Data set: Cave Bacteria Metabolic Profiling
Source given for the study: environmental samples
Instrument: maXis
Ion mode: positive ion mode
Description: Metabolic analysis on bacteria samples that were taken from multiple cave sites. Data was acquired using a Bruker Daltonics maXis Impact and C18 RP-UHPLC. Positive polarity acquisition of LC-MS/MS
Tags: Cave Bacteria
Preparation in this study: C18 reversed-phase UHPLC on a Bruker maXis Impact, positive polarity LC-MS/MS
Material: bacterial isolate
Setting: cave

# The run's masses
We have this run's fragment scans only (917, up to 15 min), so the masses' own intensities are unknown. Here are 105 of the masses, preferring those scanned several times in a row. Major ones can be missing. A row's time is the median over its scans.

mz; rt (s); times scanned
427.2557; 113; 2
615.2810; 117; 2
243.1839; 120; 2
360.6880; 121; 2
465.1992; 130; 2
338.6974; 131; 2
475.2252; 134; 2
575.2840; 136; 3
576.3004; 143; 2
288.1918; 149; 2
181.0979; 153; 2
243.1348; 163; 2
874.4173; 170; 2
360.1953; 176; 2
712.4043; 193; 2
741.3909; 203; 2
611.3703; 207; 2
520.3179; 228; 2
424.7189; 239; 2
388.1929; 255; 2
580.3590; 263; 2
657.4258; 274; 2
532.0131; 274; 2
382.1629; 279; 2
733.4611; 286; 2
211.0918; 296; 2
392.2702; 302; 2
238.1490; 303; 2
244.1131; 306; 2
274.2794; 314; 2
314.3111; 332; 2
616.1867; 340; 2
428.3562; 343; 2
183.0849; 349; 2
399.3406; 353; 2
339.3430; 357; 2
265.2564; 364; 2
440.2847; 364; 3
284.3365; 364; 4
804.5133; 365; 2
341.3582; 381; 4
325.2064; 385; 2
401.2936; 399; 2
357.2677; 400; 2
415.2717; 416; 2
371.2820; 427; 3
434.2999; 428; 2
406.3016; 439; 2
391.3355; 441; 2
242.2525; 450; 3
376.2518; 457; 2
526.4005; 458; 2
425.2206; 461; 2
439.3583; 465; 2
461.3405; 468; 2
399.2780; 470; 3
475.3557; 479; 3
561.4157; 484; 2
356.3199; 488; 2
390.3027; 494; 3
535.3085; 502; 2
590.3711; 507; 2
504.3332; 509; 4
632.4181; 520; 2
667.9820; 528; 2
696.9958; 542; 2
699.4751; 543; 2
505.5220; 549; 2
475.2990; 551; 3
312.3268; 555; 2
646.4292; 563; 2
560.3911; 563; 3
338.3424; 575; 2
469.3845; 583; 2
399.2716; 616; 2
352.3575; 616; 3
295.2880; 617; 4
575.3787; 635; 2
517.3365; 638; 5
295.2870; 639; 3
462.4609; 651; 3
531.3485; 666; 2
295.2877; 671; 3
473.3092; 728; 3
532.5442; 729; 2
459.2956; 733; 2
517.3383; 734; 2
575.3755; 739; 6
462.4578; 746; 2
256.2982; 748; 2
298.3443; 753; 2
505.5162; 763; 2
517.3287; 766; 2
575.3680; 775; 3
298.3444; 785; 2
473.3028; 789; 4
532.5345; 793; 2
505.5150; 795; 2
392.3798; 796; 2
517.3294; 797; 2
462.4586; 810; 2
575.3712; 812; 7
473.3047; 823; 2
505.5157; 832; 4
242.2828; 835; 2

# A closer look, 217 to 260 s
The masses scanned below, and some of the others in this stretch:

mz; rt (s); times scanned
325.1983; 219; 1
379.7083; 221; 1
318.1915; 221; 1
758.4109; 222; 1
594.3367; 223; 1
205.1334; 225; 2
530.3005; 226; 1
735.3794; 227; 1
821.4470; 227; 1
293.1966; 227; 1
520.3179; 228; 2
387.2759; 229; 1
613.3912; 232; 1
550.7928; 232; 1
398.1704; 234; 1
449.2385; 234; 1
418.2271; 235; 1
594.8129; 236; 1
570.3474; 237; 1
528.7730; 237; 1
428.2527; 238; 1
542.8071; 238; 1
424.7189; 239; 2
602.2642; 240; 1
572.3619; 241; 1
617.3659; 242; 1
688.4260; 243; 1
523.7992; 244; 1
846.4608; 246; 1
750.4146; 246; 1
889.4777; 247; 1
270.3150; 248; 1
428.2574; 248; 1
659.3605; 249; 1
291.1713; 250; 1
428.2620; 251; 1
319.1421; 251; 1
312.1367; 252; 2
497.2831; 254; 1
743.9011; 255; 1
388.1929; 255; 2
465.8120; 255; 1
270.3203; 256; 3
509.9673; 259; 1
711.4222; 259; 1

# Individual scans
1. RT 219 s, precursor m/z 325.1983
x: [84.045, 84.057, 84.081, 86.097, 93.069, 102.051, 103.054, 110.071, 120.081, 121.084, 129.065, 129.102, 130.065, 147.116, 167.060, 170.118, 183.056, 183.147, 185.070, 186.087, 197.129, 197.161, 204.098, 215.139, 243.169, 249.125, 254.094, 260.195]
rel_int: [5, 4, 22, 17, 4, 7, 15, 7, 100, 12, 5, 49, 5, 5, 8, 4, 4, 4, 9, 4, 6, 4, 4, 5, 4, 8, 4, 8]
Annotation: Fragments with one fitting formula: 86.097 C5H12N+, 84.081 C5H10N+. Formula: undetermined. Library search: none.

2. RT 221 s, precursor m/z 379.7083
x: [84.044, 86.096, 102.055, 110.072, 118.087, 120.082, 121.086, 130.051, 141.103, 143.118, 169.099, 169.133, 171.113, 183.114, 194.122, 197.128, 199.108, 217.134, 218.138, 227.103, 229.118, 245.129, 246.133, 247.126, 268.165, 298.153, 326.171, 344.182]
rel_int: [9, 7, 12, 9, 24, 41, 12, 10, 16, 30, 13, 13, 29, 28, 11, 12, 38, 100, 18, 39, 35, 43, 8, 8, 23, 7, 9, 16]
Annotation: Fragments with one fitting formula: 118.087 C5H12NO2+, 102.055 C4H8NO2+, 86.096 C5H12N+. Formula: undetermined. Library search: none.

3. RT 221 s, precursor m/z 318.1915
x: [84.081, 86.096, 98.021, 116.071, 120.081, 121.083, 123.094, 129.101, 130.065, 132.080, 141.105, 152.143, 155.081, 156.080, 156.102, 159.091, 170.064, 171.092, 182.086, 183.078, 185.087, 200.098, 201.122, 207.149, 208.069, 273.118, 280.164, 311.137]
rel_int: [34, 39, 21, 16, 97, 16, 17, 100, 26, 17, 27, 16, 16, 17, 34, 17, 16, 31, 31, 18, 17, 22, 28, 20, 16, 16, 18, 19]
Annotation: Fragments with one fitting formula: 116.071 C5H10NO2+, 86.096 C5H12N+, 84.081 C5H10N+. Formula: undetermined. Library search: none.

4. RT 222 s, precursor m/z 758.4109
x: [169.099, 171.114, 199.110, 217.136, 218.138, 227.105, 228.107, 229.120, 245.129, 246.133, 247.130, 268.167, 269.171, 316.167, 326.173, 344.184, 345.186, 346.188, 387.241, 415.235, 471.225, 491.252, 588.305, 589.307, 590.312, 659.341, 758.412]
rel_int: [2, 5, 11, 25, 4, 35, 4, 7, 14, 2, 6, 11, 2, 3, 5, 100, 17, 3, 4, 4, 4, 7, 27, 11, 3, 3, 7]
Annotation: C37H56N7O10+; most likely C37H55N7O10 as [M+H]+. No structure assigned. Class: Carboxylic acids and derivatives.
Structure candidates for C37H55N7O10 [M+H]+, most likely first:
CC(NC(=O)C(N)C(C)C)C(=O)N1CCCC1C(=O)NC(Cc1ccccc1)C(=O)N1CCCC1C(=O)NC(CCC(=O)O)C(=O)NC(C(=O)O)C(C)C (in silico) 22%
something else 78%

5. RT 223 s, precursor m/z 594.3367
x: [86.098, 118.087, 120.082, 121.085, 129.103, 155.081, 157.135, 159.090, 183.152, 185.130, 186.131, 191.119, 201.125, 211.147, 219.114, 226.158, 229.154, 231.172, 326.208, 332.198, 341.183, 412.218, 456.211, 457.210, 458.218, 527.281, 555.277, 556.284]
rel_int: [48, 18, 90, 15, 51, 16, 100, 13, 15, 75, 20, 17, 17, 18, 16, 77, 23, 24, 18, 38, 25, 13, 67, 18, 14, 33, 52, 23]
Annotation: Fragments with one fitting formula: 118.087 C5H12NO2+, 86.098 C5H12N+. Formula: undetermined. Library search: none.

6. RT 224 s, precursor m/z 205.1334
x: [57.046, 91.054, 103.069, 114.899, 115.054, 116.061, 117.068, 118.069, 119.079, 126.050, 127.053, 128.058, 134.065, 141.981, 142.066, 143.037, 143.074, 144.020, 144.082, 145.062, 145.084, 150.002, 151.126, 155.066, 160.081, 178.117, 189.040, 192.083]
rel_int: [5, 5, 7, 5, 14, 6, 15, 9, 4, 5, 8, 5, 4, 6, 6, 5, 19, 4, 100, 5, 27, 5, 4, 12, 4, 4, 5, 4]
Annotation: C12H17N2O+; most likely C12H16N2O as [M+H]+. No structure assigned. Class: Indoles and derivatives. A better scan would help confirm this.

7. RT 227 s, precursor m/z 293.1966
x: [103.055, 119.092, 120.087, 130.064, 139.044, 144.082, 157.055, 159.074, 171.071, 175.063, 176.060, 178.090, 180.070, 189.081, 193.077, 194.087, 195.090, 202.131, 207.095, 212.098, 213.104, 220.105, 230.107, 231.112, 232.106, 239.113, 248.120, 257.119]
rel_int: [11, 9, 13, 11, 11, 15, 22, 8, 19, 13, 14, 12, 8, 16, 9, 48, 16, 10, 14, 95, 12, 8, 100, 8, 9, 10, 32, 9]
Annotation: Formula: undetermined. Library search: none.

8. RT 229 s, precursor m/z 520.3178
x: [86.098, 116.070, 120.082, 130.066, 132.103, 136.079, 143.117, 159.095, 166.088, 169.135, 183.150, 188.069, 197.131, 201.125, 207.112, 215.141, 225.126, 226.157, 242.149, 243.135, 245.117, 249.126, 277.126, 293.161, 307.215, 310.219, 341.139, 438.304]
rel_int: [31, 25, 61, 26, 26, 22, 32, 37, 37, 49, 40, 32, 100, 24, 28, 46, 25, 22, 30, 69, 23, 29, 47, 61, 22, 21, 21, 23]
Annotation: Fragments with one fitting formula: 116.070 C5H10NO2+, 86.098 C5H12N+. Formula: undetermined. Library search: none.

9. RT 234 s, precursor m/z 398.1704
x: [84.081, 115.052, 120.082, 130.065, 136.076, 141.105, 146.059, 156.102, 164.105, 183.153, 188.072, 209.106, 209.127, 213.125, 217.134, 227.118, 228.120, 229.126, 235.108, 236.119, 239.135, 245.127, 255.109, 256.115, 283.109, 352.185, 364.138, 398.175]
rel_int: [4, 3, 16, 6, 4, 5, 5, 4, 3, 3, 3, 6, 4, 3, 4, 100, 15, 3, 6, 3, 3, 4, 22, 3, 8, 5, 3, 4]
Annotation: C21H24N3O5+; most likely C21H23N3O5 as [M+H]+. No structure assigned. A better scan would help confirm this.

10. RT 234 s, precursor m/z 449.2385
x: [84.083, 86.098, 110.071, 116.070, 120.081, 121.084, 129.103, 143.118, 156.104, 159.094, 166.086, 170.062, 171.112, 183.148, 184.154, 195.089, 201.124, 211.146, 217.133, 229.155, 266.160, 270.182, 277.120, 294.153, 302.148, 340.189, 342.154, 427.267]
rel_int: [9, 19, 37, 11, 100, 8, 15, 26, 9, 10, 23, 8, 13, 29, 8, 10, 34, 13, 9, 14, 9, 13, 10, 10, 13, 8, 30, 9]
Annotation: Fragments with one fitting formula: 156.104 C8H14NO2+, 116.070 C5H10NO2+, 86.098 C5H12N+. Formula: undetermined. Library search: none.

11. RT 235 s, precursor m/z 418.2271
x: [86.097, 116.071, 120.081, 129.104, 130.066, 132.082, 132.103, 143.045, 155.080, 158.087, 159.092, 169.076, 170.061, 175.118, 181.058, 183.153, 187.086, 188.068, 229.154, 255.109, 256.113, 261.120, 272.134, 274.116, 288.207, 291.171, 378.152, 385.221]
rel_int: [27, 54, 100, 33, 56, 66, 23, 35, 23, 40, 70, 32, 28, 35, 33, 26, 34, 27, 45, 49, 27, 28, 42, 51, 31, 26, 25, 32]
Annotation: Fragments with one fitting formula: 129.104 C6H13N2O+, 120.081 C8H10N+, 116.071 C5H10NO2+, 86.097 C5H12N+. Formula: undetermined. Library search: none.

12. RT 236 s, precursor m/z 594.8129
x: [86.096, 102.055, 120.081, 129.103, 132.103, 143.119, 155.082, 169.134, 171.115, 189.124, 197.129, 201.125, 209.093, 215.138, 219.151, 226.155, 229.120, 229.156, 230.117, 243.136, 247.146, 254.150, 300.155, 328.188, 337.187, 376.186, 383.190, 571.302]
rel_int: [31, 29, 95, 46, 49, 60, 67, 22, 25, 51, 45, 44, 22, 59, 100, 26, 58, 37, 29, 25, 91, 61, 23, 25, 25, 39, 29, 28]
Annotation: Fragments with one fitting formula: 102.055 C4H8NO2+, 86.096 C5H12N+. Formula: undetermined. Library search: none.

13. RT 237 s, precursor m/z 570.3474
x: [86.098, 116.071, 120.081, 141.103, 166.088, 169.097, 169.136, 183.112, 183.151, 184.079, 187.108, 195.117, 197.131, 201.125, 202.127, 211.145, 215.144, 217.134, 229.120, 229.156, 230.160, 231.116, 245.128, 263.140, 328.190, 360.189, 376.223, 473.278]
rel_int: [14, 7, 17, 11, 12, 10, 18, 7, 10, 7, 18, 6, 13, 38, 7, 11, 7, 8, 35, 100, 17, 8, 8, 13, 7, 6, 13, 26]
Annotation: Fragments with one fitting formula: 169.136 C9H17N2O+, 116.071 C5H10NO2+, 86.098 C5H12N+. Formula: undetermined. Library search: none.

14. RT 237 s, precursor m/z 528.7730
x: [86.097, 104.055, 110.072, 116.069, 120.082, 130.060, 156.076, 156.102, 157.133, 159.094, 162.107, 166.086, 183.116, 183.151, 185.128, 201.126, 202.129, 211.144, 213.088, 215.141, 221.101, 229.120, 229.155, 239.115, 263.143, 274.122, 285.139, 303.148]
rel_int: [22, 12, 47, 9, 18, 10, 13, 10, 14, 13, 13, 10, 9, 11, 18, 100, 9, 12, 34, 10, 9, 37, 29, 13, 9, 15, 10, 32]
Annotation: Fragments with one fitting formula: 116.069 C5H10NO2+, 86.097 C5H12N+. Formula: undetermined. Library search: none.

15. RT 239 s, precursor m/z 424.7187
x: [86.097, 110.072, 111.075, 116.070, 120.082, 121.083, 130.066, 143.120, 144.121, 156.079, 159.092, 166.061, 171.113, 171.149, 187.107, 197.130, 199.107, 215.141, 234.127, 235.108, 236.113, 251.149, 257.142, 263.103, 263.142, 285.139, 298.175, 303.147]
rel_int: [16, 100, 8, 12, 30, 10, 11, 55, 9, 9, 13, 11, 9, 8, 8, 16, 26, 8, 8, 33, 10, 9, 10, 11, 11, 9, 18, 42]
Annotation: Fragments with one fitting formula: 143.120 C7H15N2O+, 116.070 C5H10NO2+, 86.097 C5H12N+. Formula: undetermined. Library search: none.

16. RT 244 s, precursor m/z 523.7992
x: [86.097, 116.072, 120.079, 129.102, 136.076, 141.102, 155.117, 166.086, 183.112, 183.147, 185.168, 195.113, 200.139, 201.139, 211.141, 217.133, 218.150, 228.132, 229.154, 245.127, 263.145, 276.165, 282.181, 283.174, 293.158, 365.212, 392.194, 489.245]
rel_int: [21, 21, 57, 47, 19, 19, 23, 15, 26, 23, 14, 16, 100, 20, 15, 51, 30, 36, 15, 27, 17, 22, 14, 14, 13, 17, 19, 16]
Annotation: Fragments with one fitting formula: 116.072 C5H10NO2+, 86.097 C5H12N+. Formula: undetermined. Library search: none.

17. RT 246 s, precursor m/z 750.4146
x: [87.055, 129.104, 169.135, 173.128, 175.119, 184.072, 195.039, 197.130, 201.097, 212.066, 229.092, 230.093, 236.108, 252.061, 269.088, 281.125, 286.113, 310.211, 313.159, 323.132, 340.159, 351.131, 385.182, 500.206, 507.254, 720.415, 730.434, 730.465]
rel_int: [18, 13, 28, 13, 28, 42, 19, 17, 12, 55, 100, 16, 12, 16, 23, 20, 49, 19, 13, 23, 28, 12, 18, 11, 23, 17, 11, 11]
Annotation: Fragments with one fitting formula: 87.055 C3H7N2O+. Formula: undetermined. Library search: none.

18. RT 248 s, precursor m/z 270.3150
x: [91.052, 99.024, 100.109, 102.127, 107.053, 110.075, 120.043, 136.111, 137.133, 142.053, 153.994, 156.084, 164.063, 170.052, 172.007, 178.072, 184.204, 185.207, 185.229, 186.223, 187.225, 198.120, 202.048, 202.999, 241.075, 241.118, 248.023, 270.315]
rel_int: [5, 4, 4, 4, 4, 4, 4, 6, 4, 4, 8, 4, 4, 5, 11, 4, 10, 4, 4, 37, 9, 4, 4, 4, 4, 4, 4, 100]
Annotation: Best ion formula, uncertain: C18H40N+.

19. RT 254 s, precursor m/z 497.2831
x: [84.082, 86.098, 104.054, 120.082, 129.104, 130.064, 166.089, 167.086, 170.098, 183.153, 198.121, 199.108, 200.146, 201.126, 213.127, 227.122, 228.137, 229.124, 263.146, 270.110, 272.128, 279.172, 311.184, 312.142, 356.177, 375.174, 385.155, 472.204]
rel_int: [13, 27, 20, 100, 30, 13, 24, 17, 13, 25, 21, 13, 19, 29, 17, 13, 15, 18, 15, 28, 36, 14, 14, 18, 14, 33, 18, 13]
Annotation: Fragments with one fitting formula: 86.098 C5H12N+, 84.082 C5H10N+. Formula: undetermined. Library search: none.

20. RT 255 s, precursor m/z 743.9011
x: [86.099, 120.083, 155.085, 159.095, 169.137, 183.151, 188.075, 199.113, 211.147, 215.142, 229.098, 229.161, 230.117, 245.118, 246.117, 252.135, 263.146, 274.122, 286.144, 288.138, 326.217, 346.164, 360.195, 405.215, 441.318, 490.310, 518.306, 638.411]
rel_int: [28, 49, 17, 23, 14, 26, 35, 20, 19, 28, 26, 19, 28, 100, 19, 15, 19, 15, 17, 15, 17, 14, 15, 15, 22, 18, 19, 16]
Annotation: Formula: undetermined. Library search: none.

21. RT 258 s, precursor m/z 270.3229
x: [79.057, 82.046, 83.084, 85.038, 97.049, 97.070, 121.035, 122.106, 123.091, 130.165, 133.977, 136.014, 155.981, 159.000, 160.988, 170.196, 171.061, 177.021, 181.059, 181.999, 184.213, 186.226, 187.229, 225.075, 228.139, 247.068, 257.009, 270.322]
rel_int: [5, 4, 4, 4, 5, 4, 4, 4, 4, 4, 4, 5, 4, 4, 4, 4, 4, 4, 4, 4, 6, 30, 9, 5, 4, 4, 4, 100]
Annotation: Formula: undetermined. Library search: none.

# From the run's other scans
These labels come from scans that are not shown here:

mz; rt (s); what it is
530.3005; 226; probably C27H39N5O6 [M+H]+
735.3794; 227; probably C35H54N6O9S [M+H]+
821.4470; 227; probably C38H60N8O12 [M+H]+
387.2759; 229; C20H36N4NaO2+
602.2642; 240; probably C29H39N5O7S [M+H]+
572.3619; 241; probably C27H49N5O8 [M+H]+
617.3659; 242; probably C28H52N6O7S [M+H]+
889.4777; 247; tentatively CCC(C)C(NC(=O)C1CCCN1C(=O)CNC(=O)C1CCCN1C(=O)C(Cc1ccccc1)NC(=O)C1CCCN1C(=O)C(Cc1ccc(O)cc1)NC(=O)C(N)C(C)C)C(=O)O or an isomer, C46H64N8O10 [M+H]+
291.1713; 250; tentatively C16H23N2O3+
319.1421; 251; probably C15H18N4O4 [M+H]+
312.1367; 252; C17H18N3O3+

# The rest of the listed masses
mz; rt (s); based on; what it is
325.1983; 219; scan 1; no label
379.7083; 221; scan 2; no label
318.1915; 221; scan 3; no label
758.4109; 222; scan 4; probably C37H55N7O10 [M+H]+
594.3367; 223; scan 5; no label
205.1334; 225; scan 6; probably C12H16N2O [M+H]+
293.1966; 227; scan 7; no label
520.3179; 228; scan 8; no label
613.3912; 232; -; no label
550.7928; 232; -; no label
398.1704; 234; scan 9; probably C21H23N3O5 [M+H]+
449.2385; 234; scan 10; no label
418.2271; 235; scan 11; no label
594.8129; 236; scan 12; no label
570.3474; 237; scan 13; no label
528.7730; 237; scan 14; no label
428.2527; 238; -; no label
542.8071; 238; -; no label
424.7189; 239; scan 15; no label
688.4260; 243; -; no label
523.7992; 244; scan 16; no label
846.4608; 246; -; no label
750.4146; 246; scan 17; no label
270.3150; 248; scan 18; tentatively C18H40N+
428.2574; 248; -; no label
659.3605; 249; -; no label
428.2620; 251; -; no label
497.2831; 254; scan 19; no label
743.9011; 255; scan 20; no label
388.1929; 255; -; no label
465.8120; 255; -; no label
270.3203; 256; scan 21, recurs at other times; no label (perhaps background, or a peak's tail)
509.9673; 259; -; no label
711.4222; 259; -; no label